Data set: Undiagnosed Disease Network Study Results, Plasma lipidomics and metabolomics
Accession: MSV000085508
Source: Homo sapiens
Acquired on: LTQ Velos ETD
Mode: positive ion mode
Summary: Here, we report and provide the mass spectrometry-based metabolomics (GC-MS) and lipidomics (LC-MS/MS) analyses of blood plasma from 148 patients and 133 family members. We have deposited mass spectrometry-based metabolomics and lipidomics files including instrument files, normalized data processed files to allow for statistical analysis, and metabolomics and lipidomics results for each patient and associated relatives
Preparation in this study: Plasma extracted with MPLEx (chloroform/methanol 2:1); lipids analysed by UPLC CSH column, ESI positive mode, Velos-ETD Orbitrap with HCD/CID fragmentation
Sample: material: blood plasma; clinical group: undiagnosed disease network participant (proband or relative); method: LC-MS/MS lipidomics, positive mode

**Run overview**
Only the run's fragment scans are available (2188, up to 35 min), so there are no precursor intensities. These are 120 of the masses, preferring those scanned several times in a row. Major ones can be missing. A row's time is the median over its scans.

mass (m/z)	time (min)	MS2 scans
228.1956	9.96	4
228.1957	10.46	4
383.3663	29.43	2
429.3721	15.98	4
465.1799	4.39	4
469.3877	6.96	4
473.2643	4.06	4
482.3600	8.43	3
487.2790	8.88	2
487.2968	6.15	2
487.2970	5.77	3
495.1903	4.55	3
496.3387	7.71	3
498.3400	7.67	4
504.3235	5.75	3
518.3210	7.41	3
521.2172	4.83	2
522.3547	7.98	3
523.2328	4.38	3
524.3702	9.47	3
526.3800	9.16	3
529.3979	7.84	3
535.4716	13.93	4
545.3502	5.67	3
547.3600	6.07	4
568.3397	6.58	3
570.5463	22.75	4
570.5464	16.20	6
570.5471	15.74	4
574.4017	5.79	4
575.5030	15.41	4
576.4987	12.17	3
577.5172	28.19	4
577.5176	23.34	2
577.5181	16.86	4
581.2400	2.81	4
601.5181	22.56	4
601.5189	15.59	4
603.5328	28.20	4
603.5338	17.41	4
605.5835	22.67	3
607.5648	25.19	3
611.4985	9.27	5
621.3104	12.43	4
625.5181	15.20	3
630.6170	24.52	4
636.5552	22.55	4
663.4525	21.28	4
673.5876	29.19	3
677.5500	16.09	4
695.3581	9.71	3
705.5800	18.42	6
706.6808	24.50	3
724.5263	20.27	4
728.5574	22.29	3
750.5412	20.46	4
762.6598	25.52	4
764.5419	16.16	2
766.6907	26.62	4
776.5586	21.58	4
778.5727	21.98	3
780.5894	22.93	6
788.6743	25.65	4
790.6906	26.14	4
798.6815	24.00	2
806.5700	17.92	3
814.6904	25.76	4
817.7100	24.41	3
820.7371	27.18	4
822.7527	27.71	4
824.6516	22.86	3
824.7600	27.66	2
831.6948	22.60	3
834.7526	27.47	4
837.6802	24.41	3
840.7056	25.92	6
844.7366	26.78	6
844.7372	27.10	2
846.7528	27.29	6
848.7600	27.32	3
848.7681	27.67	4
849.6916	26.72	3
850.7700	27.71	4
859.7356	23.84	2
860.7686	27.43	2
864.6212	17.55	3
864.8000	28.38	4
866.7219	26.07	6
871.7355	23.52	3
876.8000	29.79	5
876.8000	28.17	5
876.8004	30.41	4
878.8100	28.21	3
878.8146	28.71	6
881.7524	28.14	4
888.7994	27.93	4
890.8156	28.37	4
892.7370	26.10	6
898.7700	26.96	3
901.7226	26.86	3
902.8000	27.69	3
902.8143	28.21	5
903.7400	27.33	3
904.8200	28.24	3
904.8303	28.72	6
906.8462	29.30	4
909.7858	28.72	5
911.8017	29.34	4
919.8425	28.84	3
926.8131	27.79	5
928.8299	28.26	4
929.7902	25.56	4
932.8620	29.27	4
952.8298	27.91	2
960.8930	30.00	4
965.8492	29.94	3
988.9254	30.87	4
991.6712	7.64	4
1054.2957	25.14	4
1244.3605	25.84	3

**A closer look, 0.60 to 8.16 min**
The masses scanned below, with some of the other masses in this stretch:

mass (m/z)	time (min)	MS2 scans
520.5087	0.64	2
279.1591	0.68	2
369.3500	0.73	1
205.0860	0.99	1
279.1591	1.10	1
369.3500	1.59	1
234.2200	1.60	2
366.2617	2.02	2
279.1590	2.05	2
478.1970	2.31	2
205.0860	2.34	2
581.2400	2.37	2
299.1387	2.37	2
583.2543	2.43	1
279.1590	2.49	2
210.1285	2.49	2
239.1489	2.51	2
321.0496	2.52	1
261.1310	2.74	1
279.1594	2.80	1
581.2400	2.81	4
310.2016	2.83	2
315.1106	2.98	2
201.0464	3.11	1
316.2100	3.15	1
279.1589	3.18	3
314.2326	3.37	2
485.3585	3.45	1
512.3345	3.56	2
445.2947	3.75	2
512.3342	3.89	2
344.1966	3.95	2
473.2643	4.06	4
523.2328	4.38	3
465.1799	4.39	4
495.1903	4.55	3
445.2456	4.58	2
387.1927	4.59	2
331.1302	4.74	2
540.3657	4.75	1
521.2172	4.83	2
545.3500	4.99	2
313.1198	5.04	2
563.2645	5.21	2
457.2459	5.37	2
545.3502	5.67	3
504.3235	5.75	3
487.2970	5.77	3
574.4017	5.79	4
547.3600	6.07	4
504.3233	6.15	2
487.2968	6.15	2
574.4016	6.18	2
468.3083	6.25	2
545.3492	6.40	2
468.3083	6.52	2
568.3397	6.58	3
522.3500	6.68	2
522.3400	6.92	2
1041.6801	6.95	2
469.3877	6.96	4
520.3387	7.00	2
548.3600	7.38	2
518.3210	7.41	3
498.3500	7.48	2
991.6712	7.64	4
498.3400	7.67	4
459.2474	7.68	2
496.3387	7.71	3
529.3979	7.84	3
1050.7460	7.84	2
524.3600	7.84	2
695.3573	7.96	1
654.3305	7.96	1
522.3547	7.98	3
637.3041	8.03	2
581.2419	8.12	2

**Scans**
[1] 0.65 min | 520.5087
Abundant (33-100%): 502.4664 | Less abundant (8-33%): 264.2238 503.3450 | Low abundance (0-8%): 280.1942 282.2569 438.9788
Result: The ion is C34H66NO2+. This scan alone may not settle the call. Much of the strong signal is not assigned to this ion.

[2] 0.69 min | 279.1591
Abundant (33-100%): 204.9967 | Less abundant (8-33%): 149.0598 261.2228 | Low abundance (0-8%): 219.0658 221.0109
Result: Tentative composition C16H23O4+. This scan alone may not settle the call. Much of the strong signal is not assigned to this ion.

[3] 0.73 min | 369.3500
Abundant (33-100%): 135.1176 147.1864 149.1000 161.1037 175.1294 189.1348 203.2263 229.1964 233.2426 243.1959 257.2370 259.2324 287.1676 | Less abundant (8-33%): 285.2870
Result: Tentative composition C27H45+. This scan alone may not settle the call. Much of the strong signal is not assigned to this ion.

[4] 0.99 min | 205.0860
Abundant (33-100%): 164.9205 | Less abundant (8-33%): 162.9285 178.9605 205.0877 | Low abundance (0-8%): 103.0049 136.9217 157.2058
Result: Reads as inorganic or metal-containing ion. This scan alone may not settle the call. Confidence 0.78.

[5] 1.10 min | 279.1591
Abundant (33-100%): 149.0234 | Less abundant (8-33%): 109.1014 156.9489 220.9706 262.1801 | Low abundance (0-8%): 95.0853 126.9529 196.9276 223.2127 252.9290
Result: C16H23O4+; most likely C16H22O4 as [M+H]+. No structure assigned. Confidence 0.95. Likely class: Benzene and substituted derivatives.

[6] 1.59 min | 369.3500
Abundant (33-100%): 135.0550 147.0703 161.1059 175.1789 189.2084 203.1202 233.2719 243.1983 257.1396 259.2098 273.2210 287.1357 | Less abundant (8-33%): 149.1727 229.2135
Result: Tentative composition C27H45+. This scan alone may not settle the call. Much of the strong signal is not assigned to this ion.

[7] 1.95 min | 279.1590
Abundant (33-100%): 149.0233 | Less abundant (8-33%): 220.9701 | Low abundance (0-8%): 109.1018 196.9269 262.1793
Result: C16H23O4+; most likely C16H22O4 as [M+H]+. No structure assigned. Confidence 0.96. Likely class: Benzene and substituted derivatives.

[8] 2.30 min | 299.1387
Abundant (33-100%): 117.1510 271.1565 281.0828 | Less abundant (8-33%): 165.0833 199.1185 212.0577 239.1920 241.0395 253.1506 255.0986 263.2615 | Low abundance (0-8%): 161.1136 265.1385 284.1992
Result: Tentative composition C17H19N2O3+. This scan alone may not settle the call. Much of the strong signal is not assigned to this ion.

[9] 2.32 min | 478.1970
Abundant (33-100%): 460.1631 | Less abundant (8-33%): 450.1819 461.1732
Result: The ion is C26H28N3O6+. Confidence 0.98. Likely class: Tetrapyrroles and derivatives. This scan alone may not settle the call.
Chance of each structure for C26H27N3O6 [M+H]+:
  C=CC1=C(C)C(=O)N=C1C=c1[nH]c(=Cc2[nH]c(C=O)c(C)c2CCC(=O)O)c(CCC(=O)O)c1C (in silico): 5%
  C=CC1=C(C)C(C=c2[nH]c(=Cc3[nH]c(C=O)c(C)c3CCC(=O)O)c(CCC(=O)O)c2C)=NC1=O (in silico): 5%
  other: 90%

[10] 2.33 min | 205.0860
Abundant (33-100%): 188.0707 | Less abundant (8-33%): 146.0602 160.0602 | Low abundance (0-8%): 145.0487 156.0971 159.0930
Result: Tentative composition C12H13O3+. This scan alone may not settle the call.

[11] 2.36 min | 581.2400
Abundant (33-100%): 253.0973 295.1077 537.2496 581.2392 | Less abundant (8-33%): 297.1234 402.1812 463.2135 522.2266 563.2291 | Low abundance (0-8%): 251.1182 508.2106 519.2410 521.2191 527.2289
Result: Losses from the precursor: H2O to 563.2291, CO2 to 537.2496. C33H33N4O6+; most likely C33H32N4O6 as [M+H]+. No structure assigned. Confidence 0.75.

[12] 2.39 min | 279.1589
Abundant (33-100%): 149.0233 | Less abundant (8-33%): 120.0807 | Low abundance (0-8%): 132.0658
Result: Tentative formulas, best first: C16H23O4+ 0.55. The first would be C16H22O4 as [M+H]+.

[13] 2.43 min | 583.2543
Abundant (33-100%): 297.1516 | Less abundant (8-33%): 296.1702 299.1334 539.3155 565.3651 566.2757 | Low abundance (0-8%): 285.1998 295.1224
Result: Tentative composition C33H35N4O6+. This scan alone may not settle the call. Confidence 0.89.

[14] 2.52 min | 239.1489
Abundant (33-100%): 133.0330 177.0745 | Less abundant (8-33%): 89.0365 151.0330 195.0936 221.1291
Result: The ion is C10H23O6+. This scan alone may not settle the call. Much of the strong signal is not assigned to this ion.

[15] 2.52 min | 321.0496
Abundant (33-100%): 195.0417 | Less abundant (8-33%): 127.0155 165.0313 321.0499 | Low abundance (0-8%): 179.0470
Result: Tentative formulas, best first: C8H19O9P2+ 0.69; C14H15ClNaO5+ 0.13. The first would be C8H18O9P2 as [M+H]+.

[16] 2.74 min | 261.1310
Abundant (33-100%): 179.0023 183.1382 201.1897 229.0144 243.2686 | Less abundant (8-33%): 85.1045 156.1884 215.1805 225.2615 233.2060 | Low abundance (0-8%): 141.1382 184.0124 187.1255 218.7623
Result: Small ions: 141.1382 C8H17N2+.

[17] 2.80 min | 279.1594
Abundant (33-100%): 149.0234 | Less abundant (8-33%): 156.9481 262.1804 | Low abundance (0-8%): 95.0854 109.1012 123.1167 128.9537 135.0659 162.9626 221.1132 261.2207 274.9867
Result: C16H23O4+; most likely C16H22O4 as [M+H]+. No structure assigned. Confidence 0.89. Likely class: Benzene and substituted derivatives. This scan alone may not settle the call.

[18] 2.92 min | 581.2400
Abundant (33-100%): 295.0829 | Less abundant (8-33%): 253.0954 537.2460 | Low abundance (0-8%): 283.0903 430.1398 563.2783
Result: Tentative composition C33H33N4O6+. This scan alone may not settle the call. Confidence 0.73.

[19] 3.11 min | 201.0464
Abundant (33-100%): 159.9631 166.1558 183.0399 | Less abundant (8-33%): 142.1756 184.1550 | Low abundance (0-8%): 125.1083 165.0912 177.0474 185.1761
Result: The ion is C13H10Cl+. This scan alone may not settle the call. Much of the strong signal is not assigned to this ion.

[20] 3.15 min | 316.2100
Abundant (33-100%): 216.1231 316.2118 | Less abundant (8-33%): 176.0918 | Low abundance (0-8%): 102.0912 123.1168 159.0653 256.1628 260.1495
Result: [M+H]+ of C16H29NO5; best candidate, uncertain: COC(=O)CCC(=O)OCCN1C(C)(C)CC(O)CC1(C)C. Confidence 0.64.
Chance of each structure for C16H29NO5 [M+H]+:
  COC(=O)CCC(=O)OCCN1C(C)(C)CC(O)CC1(C)C: 64%
  C=C(CC(=O)OC)OOCCN1C(C)(C)CC(O)CC1(C)C: 6%
  COC(=O)CCC(=O)OCCN1C(C)(C)CCC(O)C1(C)C: 3%
  other: 27%

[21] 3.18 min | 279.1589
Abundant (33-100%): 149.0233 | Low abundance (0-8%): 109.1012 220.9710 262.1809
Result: C16H23O4+; most likely C16H22O4 as [M+H]+. No structure assigned. Confidence 0.89. Likely class: Benzene and substituted derivatives.

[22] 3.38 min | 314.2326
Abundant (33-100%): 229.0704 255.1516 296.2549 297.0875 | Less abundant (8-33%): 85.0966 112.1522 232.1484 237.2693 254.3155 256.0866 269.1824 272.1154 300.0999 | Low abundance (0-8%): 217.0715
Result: The ion is C17H32NO4+. This scan alone may not settle the call. Much of the strong signal is not assigned to this ion.

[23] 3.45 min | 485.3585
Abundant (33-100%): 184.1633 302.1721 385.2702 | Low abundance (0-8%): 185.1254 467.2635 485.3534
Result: Tentative composition C26H49N2O6+. This scan alone may not settle the call. Much of the strong signal is not assigned to this ion.

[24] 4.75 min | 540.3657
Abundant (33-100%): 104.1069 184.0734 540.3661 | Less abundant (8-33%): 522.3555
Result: Losses from the precursor: H2O to 522.3555. C26H55NO8P+; most likely C26H54NO8P as [M+H]+. No structure assigned. Confidence 0.88. Likely class: Glycerophospholipids.

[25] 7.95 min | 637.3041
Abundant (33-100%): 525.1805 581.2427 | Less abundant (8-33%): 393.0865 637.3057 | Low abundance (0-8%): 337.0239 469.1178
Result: Losses from the precursor: C4H8 to 581.2427. Tentative composition C33H51O8P2+. This ion alone may not settle the call. Confidence 0.71.

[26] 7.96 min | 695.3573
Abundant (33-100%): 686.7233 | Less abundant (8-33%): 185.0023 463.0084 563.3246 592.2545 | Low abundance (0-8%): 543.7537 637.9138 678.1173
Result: Tentative composition C35H57N2O8P2+. This ion alone may not settle the call. Much of the strong signal is not assigned to this ion.

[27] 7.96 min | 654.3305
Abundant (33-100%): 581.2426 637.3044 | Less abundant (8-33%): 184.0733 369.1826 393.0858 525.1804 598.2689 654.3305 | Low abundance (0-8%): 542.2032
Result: Losses from the precursor: NH3 to 637.3044, C4H8 to 598.2689. Tentative composition C33H54NO8P2+. Confidence 0.58.

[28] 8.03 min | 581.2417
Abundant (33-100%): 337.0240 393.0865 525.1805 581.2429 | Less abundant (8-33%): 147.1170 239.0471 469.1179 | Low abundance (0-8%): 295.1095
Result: Losses from the precursor: C4H8 to 525.1805. Small ions: 147.1170 C11H15+. Tentative formulas, best first: C29H43O8P2+ 0.24.

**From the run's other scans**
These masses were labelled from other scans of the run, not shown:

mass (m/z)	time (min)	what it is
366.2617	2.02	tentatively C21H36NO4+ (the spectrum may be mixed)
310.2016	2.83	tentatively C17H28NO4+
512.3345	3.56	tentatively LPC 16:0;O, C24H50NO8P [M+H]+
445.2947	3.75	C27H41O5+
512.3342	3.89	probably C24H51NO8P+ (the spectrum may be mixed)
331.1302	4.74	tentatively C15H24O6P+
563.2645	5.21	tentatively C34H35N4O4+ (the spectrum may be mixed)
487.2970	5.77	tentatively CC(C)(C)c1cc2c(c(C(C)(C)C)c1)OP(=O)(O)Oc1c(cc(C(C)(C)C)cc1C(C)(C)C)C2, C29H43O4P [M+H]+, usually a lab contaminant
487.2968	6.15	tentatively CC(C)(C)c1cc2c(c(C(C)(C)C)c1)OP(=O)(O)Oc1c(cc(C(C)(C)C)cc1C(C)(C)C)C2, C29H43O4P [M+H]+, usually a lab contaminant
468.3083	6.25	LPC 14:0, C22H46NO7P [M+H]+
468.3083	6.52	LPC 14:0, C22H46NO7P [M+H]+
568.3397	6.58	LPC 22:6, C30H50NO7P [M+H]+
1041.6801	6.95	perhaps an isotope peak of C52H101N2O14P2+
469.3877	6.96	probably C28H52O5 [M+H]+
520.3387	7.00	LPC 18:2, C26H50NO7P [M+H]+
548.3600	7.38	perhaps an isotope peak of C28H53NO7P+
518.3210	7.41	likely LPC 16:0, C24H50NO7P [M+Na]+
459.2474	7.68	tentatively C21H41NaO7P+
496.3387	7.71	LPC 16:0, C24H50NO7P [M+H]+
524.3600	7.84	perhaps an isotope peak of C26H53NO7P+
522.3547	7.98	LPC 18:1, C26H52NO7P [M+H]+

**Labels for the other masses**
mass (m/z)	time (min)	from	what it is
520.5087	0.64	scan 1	probably C34H66NO2+ (the spectrum may be mixed)
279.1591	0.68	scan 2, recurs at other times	tentatively C16H23O4+ (the spectrum may be mixed) (perhaps background, or a peak's tail)
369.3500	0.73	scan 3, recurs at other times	tentatively C27H45+ (the spectrum may be mixed) (perhaps background, or a peak's tail)
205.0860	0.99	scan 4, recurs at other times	probably an inorganic or metal-containing ion (perhaps background, or a peak's tail)
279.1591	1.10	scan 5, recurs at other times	probably C16H22O4 [M+H]+ (perhaps background, or a peak's tail)
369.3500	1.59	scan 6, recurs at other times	tentatively C27H45+ (the spectrum may be mixed) (perhaps background, or a peak's tail)
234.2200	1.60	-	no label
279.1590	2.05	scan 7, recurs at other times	probably C16H22O4 [M+H]+ (perhaps background, or a peak's tail)
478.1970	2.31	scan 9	probably C26H28N3O6+
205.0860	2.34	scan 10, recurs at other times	tentatively C12H13O3+ (perhaps background, or a peak's tail)
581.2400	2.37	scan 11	probably C33H32N4O6 [M+H]+
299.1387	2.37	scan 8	tentatively C17H19N2O3+ (the spectrum may be mixed)
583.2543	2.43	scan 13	tentatively C33H35N4O6+
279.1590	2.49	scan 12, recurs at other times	no label (perhaps background, or a peak's tail)
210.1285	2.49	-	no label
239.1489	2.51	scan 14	probably C10H23O6+ (the spectrum may be mixed)
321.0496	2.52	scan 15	no label
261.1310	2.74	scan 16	no label
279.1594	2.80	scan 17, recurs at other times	probably C16H22O4 [M+H]+ (perhaps background, or a peak's tail)
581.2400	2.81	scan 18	tentatively C33H33N4O6+
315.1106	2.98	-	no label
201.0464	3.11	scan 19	probably C13H10Cl+ (the spectrum may be mixed)
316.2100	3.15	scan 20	tentatively COC(=O)CCC(=O)OCCN1C(C)(C)CC(O)CC1(C)C, C16H29NO5 [M+H]+, usually a lab contaminant
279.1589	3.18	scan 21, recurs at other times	probably C16H22O4 [M+H]+ (perhaps background, or a peak's tail)
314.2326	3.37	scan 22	probably C17H32NO4+ (the spectrum may be mixed)
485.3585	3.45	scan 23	tentatively C26H49N2O6+ (the spectrum may be mixed)
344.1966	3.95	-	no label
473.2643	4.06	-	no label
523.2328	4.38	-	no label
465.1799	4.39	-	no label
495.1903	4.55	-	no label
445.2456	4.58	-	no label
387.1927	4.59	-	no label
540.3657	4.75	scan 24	probably C26H54NO8P [M+H]+
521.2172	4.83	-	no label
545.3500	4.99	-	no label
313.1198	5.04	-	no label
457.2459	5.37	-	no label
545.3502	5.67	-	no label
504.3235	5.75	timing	probably [M+NH4]+ of the molecule that gives 487.2970 (C29H43O4P), usually a lab contaminant
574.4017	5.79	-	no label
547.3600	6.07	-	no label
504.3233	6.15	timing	probably [M+NH4]+ of the molecule that gives 487.2968 (C29H43O4P), usually a lab contaminant
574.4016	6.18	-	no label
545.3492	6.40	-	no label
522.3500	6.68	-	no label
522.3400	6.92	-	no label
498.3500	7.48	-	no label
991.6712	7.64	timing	probably [2M+H]+ of the molecule that gives 496.3387 (LPC 16:0)
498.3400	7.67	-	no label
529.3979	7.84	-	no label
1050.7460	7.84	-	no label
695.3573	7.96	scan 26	tentatively C35H57N2O8P2+ (the spectrum may be mixed)
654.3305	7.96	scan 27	tentatively C33H54NO8P2+
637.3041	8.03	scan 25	tentatively C33H51O8P2+
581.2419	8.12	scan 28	no label

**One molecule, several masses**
- At 5.77 min, 2 masses probably come from one molecule, tentatively CC(C)(C)c1cc2c(c(C(C)(C)C)c1)OP(=O)(O)Oc1c(cc(C(C)(C)C)cc1C(C)(C)C)C2 (C29H43O4P), usually a lab contaminant: 487.2970 [M+H]+ and 504.3235 [M+NH4]+.
- At 6.15 min, 2 masses probably come from one molecule, tentatively CC(C)(C)c1cc2c(c(C(C)(C)C)c1)OP(=O)(O)Oc1c(cc(C(C)(C)C)cc1C(C)(C)C)C2 (C29H43O4P), usually a lab contaminant: 487.2968 [M+H]+ and 504.3233 [M+NH4]+.
- At 7.71 min, 2 masses probably come from one molecule, LPC 16:0 (C24H50NO7P): 496.3387 [M+H]+ and 991.6712 [2M+H]+.